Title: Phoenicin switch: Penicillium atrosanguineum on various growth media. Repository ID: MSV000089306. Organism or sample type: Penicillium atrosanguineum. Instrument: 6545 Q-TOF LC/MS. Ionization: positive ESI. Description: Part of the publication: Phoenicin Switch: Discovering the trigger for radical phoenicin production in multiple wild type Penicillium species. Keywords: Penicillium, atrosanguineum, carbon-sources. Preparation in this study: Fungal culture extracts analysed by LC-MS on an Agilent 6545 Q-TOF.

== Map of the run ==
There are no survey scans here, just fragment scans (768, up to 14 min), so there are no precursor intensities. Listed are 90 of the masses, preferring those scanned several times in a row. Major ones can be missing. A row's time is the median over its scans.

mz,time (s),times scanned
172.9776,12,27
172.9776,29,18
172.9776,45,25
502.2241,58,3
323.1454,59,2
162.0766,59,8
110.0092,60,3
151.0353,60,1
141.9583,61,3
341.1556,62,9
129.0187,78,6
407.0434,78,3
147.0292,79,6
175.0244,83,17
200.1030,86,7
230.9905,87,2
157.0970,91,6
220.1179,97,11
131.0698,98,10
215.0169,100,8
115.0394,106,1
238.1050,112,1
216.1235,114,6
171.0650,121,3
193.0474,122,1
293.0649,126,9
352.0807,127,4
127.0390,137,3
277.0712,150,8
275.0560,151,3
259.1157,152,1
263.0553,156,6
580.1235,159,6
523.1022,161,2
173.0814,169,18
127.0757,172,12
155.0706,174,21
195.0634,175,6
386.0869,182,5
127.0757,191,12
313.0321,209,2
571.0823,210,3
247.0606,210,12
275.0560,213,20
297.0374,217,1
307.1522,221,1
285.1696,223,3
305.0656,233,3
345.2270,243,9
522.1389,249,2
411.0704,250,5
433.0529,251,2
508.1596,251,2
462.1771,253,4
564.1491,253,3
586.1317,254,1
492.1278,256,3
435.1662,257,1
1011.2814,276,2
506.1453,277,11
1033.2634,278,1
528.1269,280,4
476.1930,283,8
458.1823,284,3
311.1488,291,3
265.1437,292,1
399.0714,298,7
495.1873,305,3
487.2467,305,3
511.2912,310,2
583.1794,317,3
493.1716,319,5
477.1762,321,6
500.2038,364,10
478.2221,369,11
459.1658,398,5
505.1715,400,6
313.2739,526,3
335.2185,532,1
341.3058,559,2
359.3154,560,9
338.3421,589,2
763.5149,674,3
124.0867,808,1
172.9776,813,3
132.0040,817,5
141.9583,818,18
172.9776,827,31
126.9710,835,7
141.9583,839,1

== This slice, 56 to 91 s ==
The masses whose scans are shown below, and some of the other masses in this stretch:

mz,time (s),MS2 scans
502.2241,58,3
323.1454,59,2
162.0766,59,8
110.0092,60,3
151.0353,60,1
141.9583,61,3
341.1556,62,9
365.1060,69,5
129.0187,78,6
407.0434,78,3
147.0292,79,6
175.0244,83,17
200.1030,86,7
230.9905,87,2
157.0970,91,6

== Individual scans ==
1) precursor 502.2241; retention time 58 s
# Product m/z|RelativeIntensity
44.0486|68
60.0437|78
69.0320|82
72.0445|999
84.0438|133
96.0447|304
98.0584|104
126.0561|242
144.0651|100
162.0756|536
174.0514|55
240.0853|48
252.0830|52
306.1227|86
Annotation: Ion C18H36N3O13+, likely [M+H]+ of C18H35N3O13; structure open. Estimated probability 0.97. Class: Organooxygen compounds.
Peaks:
  252.0830 C7H14N3O7+
  240.0853 C11H14NO5+
  174.0514 C5H8N3O4+
  162.0756 C6H12NO4+
  144.0651 C6H10NO3+
  96.0447 C5H6NO+
  84.0438 C4H6NO+
  72.0445 C3H6NO+
  60.0437 C2H6NO+
  44.0486 C2H6N+
Possible structures for C18H35N3O13 [M+H]+ (probability):
  Glucosaminide, NC1C(OC2C(CO)OC(OC3C(CO)OC(O)C(N)C3O)C(N)C2O)OC(CO)C(O)C1O (0.11)
  Chitintriose, NC(C=O)C(O)C(OC1OC(CO)C(OC2OC(CO)C(O)C(O)C2N)C(O)C1N)C(O)CO (0.07)
  none of these (0.82)

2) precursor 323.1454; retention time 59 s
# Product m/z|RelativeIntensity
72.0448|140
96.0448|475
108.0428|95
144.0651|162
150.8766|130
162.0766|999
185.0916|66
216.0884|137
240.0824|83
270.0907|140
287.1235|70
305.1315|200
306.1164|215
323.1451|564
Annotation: Composition C12H23N2O8+; not identified further. Estimated probability 1.00.
Peaks:
  323.1451 C12H23N2O8+ precursor
  306.1164 C12H20NO8+
  287.1235 C12H19N2O6+
  185.0916 C8H13N2O3+
  162.0766 C6H12NO4+
  144.0651 C6H10NO3+
  96.0448 C5H6NO+
  72.0448 C3H6NO+

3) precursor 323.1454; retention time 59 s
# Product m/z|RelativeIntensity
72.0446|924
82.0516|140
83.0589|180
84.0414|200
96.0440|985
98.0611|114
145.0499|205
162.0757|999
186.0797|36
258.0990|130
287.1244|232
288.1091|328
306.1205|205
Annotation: The ion at 162.0757 would be the monomer if this is a proton-bound dimer. Precursor loses NH3 to 306.1205, H2O + NH3 to 288.1091, 2 H2O to 287.1244. By mass alone: 72.0446 C3H6NO+. Ranked ion formulas (unconfirmed): C16H20N4NaO2+, score 0.10. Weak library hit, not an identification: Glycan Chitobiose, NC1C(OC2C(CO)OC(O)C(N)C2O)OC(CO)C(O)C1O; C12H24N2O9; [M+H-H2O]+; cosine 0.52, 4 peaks.

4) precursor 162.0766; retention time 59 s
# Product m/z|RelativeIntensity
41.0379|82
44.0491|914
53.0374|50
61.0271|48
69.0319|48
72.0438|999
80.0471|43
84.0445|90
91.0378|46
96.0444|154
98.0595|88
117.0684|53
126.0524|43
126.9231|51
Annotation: Composition C6H12NO4+; not identified further. Possibly formed in the source. Estimated probability 0.98.
Peaks:
  98.0595 C5H8NO+
  96.0444 C5H6NO+
  91.0378 C3H7O3+
  84.0445 C4H6NO+
  72.0438 C3H6NO+
  44.0491 C2H6N+
  41.0379 C3H5+

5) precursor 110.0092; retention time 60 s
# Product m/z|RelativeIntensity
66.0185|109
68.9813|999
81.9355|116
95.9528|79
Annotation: Reads as inorganic or metal-containing ion. Estimated probability 0.80.

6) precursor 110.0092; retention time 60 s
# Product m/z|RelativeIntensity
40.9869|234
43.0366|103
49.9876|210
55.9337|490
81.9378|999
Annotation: Reads as inorganic or metal-containing ion. This scan alone may not settle the call. Estimated probability 0.78.

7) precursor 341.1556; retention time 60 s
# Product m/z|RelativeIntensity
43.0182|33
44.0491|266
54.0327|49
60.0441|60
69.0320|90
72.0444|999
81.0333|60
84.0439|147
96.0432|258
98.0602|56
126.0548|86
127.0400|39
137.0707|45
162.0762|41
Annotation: [M+H]+ of C12H24N2O9, probably Glycan Chitobiose, NC1C(OC2C(CO)OC(O)C(N)C2O)OC(CO)C(O)C1O. Estimated probability 0.73.
Peaks:
  162.0762 C6H12NO4+
  137.0707 C7H9N2O+
  126.0548 C6H8NO2+
  98.0602 C5H8NO+
  96.0432 C5H6NO+
  84.0439 C4H6NO+
  81.0333 C5H5O+
  72.0444 C3H6NO+
  60.0441 C2H6NO+
  54.0327 C3H4N+
  44.0491 C2H6N+
Possible structures for C12H24N2O9 [M+H]+ (probability):
  Glycan Chitobiose, NC1C(OC2C(CO)OC(O)C(N)C2O)OC(CO)C(O)C1O (0.73)
  none of these (0.27)

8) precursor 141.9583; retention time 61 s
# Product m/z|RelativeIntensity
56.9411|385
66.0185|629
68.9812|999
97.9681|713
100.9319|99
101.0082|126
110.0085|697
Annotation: Reads as inorganic or metal-containing ion. Estimated probability 0.80.

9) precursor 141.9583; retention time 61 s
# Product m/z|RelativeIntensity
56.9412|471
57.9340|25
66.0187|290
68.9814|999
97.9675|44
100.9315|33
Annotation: Reads as inorganic or metal-containing ion. Estimated probability 0.80.

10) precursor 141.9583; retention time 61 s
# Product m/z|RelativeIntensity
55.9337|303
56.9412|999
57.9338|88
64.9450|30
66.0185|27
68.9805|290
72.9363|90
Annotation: Reads as inorganic or metal-containing ion. Estimated probability 0.80.

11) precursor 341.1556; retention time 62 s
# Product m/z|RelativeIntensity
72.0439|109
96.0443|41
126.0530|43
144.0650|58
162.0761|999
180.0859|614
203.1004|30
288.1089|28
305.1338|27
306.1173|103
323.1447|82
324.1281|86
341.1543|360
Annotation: Level 2: Glycan Chitobiose | C12H24N2O9 | [M+H]+ | NC1C(OC2C(CO)OC(O)C(N)C2O)OC(CO)C(O)C1O. Class: Organic oxygen compounds / Organooxygen compounds.
Peaks:
  341.1543 C12H25N2O9+ precursor
  324.1281 C12H22NO9+
  323.1447 C12H23N2O8+
  306.1173 C12H20NO8+
  305.1338 C12H21N2O7+
  288.1089 C12H18NO7+
  180.0859 C6H14NO5+
  162.0761 C6H12NO4+
  144.0650 C6H10NO3+

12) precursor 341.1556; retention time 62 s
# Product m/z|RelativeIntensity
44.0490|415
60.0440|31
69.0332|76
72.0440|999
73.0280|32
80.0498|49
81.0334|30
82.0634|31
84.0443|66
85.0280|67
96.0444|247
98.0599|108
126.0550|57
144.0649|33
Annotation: [M+H]+ of C12H24N2O9, probably Glycan Chitobiose, NC1C(OC2C(CO)OC(O)C(N)C2O)OC(CO)C(O)C1O. Estimated probability 0.74.
Peaks:
  126.0550 C6H8NO2+
  98.0599 C5H8NO+
  96.0444 C5H6NO+
  85.0280 C4H5O2+
  84.0443 C4H6NO+
  80.0498 C5H6N+
  72.0440 C3H6NO+
  69.0332 C4H5O+
  44.0490 C2H6N+
Possible structures for C12H24N2O9 [M+H]+ (probability):
  Glycan Chitobiose, NC1C(OC2C(CO)OC(O)C(N)C2O)OC(CO)C(O)C1O (0.74)
  none of these (0.26)

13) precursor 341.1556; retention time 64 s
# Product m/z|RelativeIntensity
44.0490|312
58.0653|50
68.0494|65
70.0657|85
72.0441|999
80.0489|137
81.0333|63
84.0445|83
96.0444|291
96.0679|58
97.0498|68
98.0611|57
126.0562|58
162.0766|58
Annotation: [M+H]+ of C12H24N2O9, probably Glycan Chitobiose, NC1C(OC2C(CO)OC(O)C(N)C2O)OC(CO)C(O)C1O. Estimated probability 0.72.
Peaks:
  162.0766 C6H12NO4+
  96.0444 C5H6NO+
  84.0445 C4H6NO+
  81.0333 C5H5O+
  80.0489 C5H6N+
  72.0441 C3H6NO+
  70.0657 C4H8N+
  68.0494 C4H6N+
  58.0653 C3H8N+
  44.0490 C2H6N+
Possible structures for C12H24N2O9 [M+H]+ (probability):
  Glycan Chitobiose, NC1C(OC2C(CO)OC(O)C(N)C2O)OC(CO)C(O)C1O (0.72)
  none of these (0.28)

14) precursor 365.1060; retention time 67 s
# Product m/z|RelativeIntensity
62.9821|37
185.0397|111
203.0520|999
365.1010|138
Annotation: Tentative composition C13H18N4NaO7+. Estimated probability 0.51.
Peaks:
  203.0520 C6H12NaO6+
  185.0397 C3H9N2O7+

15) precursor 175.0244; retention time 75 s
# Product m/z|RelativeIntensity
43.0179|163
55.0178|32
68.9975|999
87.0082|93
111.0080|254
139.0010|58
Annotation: Ion C6H7O6+, likely [M+H]+ of C6H6O6; structure open. Estimated probability 0.84.
Peaks:
  111.0080 C5H3O3+
  87.0082 C3H3O3+
  68.9975 C3HO2+
  43.0179 C2H3O+
Possible structures for C6H6O6 [M+H]+ (probability):
  Aconitic acid, O=C(O)C=C(CC(=O)O)C(=O)O (0.13)
  none of these (0.87)

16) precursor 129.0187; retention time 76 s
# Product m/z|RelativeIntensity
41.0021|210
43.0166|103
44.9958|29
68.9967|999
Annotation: Tentative composition C5H5O4+. This scan alone may not settle the call. Estimated probability 0.87.
Peaks:
  68.9967 C3HO2+
  41.0021 C2HO+
Possible structures for C5H4O4 [M+H]+ (probability):
  4,5-dihydroxypyran-2-one, O=c1cc(O)c(O)co1 (0.14)
  O=c1cc(O)oc(O)c1 (in silico) (0.13)
  2-methylidene-1,3-dioxane-4,6-dione, C=C1OC(=O)CC(=O)O1 (0.03)
  none of these (0.70)

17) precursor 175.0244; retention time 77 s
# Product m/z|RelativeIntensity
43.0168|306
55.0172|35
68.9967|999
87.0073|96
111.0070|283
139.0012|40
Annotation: Ion C6H7O6+, likely [M+H]+ of C6H6O6; structure open. Estimated probability 0.84.
Peaks:
  111.0070 C5H3O3+
  87.0073 C3H3O3+
  68.9967 C3HO2+
  43.0168 C2H3O+
Possible structures for C6H6O6 [M+H]+ (probability):
  Aconitic acid, O=C(O)C=C(CC(=O)O)C(=O)O (0.13)
  none of these (0.87)

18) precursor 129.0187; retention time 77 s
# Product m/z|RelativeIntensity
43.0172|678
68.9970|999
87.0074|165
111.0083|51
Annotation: Composition C5H5O4+; not identified further. Estimated probability 0.91.
Peaks:
  111.0083 C5H3O3+
  87.0074 C3H3O3+
  68.9970 C3HO2+
  43.0172 C2H3O+
Possible structures for C5H4O4 [M+H]+ (probability):
  4,5-dihydroxypyran-2-one, O=c1cc(O)c(O)co1 (0.17)
  O=c1cc(O)oc(O)c1 (in silico) (0.16)
  2-methylidene-1,3-dioxane-4,6-dione, C=C1OC(=O)CC(=O)O1 (0.04)
  none of these (0.63)

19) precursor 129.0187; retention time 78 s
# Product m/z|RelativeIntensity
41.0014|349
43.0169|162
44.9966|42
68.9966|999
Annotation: Tentative composition C5H5O4+. This scan alone may not settle the call. Estimated probability 0.85.
Peaks:
  68.9966 C3HO2+
  44.9966 CHO2+
  43.0169 C2H3O+
  41.0014 C2HO+
Possible structures for C5H4O4 [M+H]+ (probability):
  4,5-dihydroxypyran-2-one, O=c1cc(O)c(O)co1 (0.14)
  O=c1cc(O)oc(O)c1 (in silico) (0.13)
  2-methylidene-1,3-dioxane-4,6-dione, C=C1OC(=O)CC(=O)O1 (0.03)
  none of these (0.70)

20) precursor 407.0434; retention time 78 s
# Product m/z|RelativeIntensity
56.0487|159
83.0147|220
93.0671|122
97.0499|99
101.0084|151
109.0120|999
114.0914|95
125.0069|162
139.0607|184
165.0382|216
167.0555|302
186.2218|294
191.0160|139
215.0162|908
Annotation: By mass alone: 97.0499 C3H5N4+, 56.0487 C3H6N+. No formula scored well. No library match.

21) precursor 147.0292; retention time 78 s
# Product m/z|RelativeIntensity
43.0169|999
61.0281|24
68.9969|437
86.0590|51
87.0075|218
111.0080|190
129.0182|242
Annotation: [M+H]+ of C5H6O5; best candidate, uncertain: Acetonedicarboxylic acid, O=C(O)CC(=O)CC(=O)O. Estimated probability 0.61.
Peaks:
  129.0182 C5H5O4+
  111.0080 C5H3O3+
  87.0075 C3H3O3+
  68.9969 C3HO2+
  43.0169 C2H3O+
Possible structures for C5H6O5 [M+H]+ (probability):
  Acetonedicarboxylic acid, O=C(O)CC(=O)CC(=O)O (0.61)
  2-hydroxy-2-methyl-1,3-dioxane-4,6-dione, CC1(O)OC(=O)CC(=O)O1 (0.03)
  none of these (0.36)

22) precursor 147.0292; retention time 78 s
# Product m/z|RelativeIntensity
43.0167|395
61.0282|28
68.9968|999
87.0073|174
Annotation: [M+H]+ of C5H6O5; best candidate, uncertain: Acetonedicarboxylic acid, O=C(O)CC(=O)CC(=O)O. Estimated probability 0.63.
Peaks:
  87.0073 C3H3O3+
  68.9968 C3HO2+
  43.0167 C2H3O+
Possible structures for C5H6O5 [M+H]+ (probability):
  Acetonedicarboxylic acid, O=C(O)CC(=O)CC(=O)O (0.63)
  2-hydroxy-2-methyl-1,3-dioxane-4,6-dione, CC1(O)OC(=O)CC(=O)O1 (0.03)
  none of these (0.34)

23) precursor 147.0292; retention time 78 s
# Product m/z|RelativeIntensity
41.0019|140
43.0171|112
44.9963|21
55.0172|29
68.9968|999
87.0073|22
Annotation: [M+H]+ of C5H6O5; best candidate, uncertain: Acetonedicarboxylic acid, O=C(O)CC(=O)CC(=O)O. Estimated probability 0.62.
Peaks:
  68.9968 C3HO2+
  43.0171 C2H3O+
  41.0019 C2HO+
Possible structures for C5H6O5 [M+H]+ (probability):
  Acetonedicarboxylic acid, O=C(O)CC(=O)CC(=O)O (0.62)
  2-hydroxy-2-methyl-1,3-dioxane-4,6-dione, CC1(O)OC(=O)CC(=O)O1 (0.03)
  none of these (0.35)

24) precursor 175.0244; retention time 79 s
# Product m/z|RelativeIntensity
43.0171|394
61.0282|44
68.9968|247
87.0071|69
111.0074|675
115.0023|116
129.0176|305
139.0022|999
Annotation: Ion C6H7O6+, likely [M+H]+ of C6H6O6; structure open. Estimated probability 0.90.
Peaks:
  129.0176 C5H5O4+
  115.0023 C4H3O4+
  111.0074 C5H3O3+
  87.0071 C3H3O3+
  68.9968 C3HO2+
  61.0282 C2H5O2+
  43.0171 C2H3O+

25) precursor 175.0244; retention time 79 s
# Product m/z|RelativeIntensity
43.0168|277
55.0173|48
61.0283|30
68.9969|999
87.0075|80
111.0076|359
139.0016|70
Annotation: Ion C6H7O6+, likely [M+H]+ of C6H6O6; structure open. Estimated probability 0.84.
Peaks:
  111.0076 C5H3O3+
  87.0075 C3H3O3+
  68.9969 C3HO2+
  55.0173 C3H3O+
  43.0168 C2H3O+
Possible structures for C6H6O6 [M+H]+ (probability):
  Aconitic acid, O=C(O)C=C(CC(=O)O)C(=O)O (0.13)
  none of these (0.87)

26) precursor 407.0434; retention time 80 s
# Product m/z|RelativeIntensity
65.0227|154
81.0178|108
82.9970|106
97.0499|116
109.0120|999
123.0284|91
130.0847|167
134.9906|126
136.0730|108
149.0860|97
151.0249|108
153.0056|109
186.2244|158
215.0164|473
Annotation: By mass alone: 97.0499 C3H5N4+. No formula scored well. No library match.

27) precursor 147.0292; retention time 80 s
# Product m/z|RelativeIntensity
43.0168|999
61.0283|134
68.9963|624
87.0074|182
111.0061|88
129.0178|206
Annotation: [M+H]+ of C5H6O5; best candidate, uncertain: Acetonedicarboxylic acid, O=C(O)CC(=O)CC(=O)O. Estimated probability 0.62.
Peaks:
  129.0178 C5H5O4+
  87.0074 C3H3O3+
  68.9963 C3HO2+
  61.0283 C2H5O2+
  43.0168 C2H3O+
Possible structures for C5H6O5 [M+H]+ (probability):
  Acetonedicarboxylic acid, O=C(O)CC(=O)CC(=O)O (0.62)
  2-hydroxy-2-methyl-1,3-dioxane-4,6-dione, CC1(O)OC(=O)CC(=O)O1 (0.03)
  none of these (0.35)

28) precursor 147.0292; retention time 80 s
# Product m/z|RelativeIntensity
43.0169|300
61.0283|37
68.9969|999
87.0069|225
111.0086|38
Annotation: [M+H]+ of C5H6O5; best candidate, uncertain: Acetonedicarboxylic acid, O=C(O)CC(=O)CC(=O)O. Estimated probability 0.63.
Peaks:
  87.0069 C3H3O3+
  68.9969 C3HO2+
  43.0169 C2H3O+
Possible structures for C5H6O5 [M+H]+ (probability):
  Acetonedicarboxylic acid, O=C(O)CC(=O)CC(=O)O (0.63)
  2-hydroxy-2-methyl-1,3-dioxane-4,6-dione, CC1(O)OC(=O)CC(=O)O1 (0.03)
  none of these (0.34)

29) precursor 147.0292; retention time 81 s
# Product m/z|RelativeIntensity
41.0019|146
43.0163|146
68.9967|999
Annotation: [M+H]+ of C5H6O5; best candidate, uncertain: Acetonedicarboxylic acid, O=C(O)CC(=O)CC(=O)O. Estimated probability 0.62.
Peaks:
  68.9967 C3HO2+
  41.0019 C2HO+
Possible structures for C5H6O5 [M+H]+ (probability):
  Acetonedicarboxylic acid, O=C(O)CC(=O)CC(=O)O (0.62)
  2-hydroxy-2-methyl-1,3-dioxane-4,6-dione, CC1(O)OC(=O)CC(=O)O1 (0.03)
  none of these (0.35)

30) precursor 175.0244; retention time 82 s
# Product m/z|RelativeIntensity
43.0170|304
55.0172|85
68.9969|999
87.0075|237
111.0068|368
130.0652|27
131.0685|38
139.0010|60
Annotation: Ion C6H7O6+, likely [M+H]+ of C6H6O6; structure open. Estimated probability 0.84.
Peaks:
  111.0068 C5H3O3+
  87.0075 C3H3O3+
  68.9969 C3HO2+
  55.0172 C3H3O+
  43.0170 C2H3O+
Possible structures for C6H6O6 [M+H]+ (probability):
  Aconitic acid, O=C(O)C=C(CC(=O)O)C(=O)O (0.13)
  none of these (0.87)

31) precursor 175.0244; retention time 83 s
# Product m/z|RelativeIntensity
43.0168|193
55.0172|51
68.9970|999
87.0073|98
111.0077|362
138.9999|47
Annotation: Ion C6H7O6+, likely [M+H]+ of C6H6O6; structure open. Estimated probability 0.84.
Peaks:
  111.0077 C5H3O3+
  87.0073 C3H3O3+
  68.9970 C3HO2+
  55.0172 C3H3O+
  43.0168 C2H3O+
Possible structures for C6H6O6 [M+H]+ (probability):
  Aconitic acid, O=C(O)C=C(CC(=O)O)C(=O)O (0.13)
  none of these (0.87)

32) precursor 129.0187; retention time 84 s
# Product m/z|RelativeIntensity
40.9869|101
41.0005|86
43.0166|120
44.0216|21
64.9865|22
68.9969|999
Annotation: Elutes with scan 21, and together they fit one molecule, C5H6O5, as [M+H]+ there and [M+H-H2O]+ here. So this ion is probably C5H5O4+.
Peaks:
  68.9969 C3HO2+
Possible structures for C5H4O4 [M+H]+ (probability):
  4,5-dihydroxypyran-2-one, O=c1cc(O)c(O)co1 (0.12)
  O=c1cc(O)oc(O)c1 (in silico) (0.11)
  2-methylidene-1,3-dioxane-4,6-dione, C=C1OC(=O)CC(=O)O1 (0.03)
  none of these (0.74)

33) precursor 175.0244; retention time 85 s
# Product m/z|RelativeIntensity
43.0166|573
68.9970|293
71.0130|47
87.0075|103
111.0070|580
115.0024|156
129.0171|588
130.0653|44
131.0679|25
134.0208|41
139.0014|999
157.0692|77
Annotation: [M+H-H2O]+ of C6H8O7; best candidate, uncertain: Citric acid, O=C(O)CC(O)(CC(=O)O)C(=O)O. Estimated probability 0.64.
Peaks:
  129.0171 C5H5O4+
  115.0024 C4H3O4+
  111.0070 C5H3O3+
  87.0075 C3H3O3+
  71.0130 C3H3O2+
  68.9970 C3HO2+
Possible structures (probability):
  Citric acid, O=C(O)CC(O)(CC(=O)O)C(=O)O as [M+H-H2O]+ (0.64)
  Aconitic acid, O=C(O)C=C(CC(=O)O)C(=O)O as [M+H]+ (0.08)
  none of these (0.28)

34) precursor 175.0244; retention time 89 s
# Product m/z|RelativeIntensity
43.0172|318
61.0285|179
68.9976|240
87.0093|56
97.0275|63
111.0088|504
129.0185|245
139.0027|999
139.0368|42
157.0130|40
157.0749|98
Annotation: Ion C6H7O6+, likely [M+H]+ of C6H6O6; structure open. Estimated probability 0.90.
Peaks:
  157.0130 C6H5O5+
  129.0185 C5H5O4+
  97.0275 C5H5O2+
  68.9976 C3HO2+
  61.0285 C2H5O2+
  43.0172 C2H3O+

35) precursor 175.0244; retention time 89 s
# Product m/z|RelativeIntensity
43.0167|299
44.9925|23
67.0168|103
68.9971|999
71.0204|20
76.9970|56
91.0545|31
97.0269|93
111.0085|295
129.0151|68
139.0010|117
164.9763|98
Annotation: Ion C6H7O6+, likely [M+H]+ of C6H6O6; structure open. Estimated probability 0.82.
Peaks:
  111.0085 C5H3O3+
  68.9971 C3HO2+
  67.0168 C4H3O+
  43.0167 C2H3O+
Possible structures for C6H6O6 [M+H]+ (probability):
  Aconitic acid, O=C(O)C=C(CC(=O)O)C(=O)O (0.13)
  none of these (0.87)

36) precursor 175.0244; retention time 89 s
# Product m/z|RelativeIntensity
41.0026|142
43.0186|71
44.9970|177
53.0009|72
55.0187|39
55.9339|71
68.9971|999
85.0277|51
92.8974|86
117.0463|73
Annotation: Ion C6H7O6+, likely [M+H]+ of C6H6O6; structure open. This scan alone may not settle the call. Estimated probability 0.78.
Peaks:
  85.0277 C4H5O2+
  68.9971 C3HO2+
  44.9970 CHO2+
  43.0186 C2H3O+
  41.0026 C2HO+
Possible structures for C6H6O6 [M+H]+ (probability):
  Aconitic acid, O=C(O)C=C(CC(=O)O)C(=O)O (0.11)
  none of these (0.89)

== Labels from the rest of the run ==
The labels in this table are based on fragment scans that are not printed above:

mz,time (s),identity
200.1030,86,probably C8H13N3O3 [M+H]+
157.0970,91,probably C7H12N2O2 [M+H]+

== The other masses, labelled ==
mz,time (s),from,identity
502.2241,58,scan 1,probably C18H35N3O13 [M+H]+
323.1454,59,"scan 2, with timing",probably [M+H-H2O]+ of the molecule that gives 341.1556 (likely Glycan Chitobiose)
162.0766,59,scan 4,C6H12NO4+
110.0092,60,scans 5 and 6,probably an inorganic or metal-containing ion
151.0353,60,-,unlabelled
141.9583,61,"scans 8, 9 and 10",probably an inorganic or metal-containing ion
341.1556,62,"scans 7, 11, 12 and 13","likely Glycan Chitobiose, C12H24N2O9 [M+H]+"
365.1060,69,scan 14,tentatively C13H18N4NaO7+
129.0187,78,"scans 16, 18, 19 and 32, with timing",probably [M+H-H2O]+ of the molecule that gives 147.0292 (tentatively Acetonedicarboxylic acid)
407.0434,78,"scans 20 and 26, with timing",probably [2M+Na]+ of the molecule that gives 175.0244 (tentatively Citric acid)
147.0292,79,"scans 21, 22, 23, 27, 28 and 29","tentatively Acetonedicarboxylic acid, C5H6O5 [M+H]+"
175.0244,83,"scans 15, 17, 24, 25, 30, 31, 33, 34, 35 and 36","tentatively Citric acid, C6H8O7 [M+H-H2O]+"
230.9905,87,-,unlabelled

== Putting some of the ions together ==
- At 62 s, 2 masses probably come from one molecule, likely Glycan Chitobiose (C12H24N2O9): 341.1556 [M+H]+ and 323.1454 [M+H-H2O]+.
- At 79 s, 2 masses probably come from one molecule, tentatively Acetonedicarboxylic acid (C5H6O5): 147.0292 [M+H]+ and 129.0187 [M+H-H2O]+.
- At 83 s, 2 masses probably come from one molecule, tentatively Citric acid (C6H8O7): 175.0244 [M+H-H2O]+ and 407.0434 [2M+Na]+.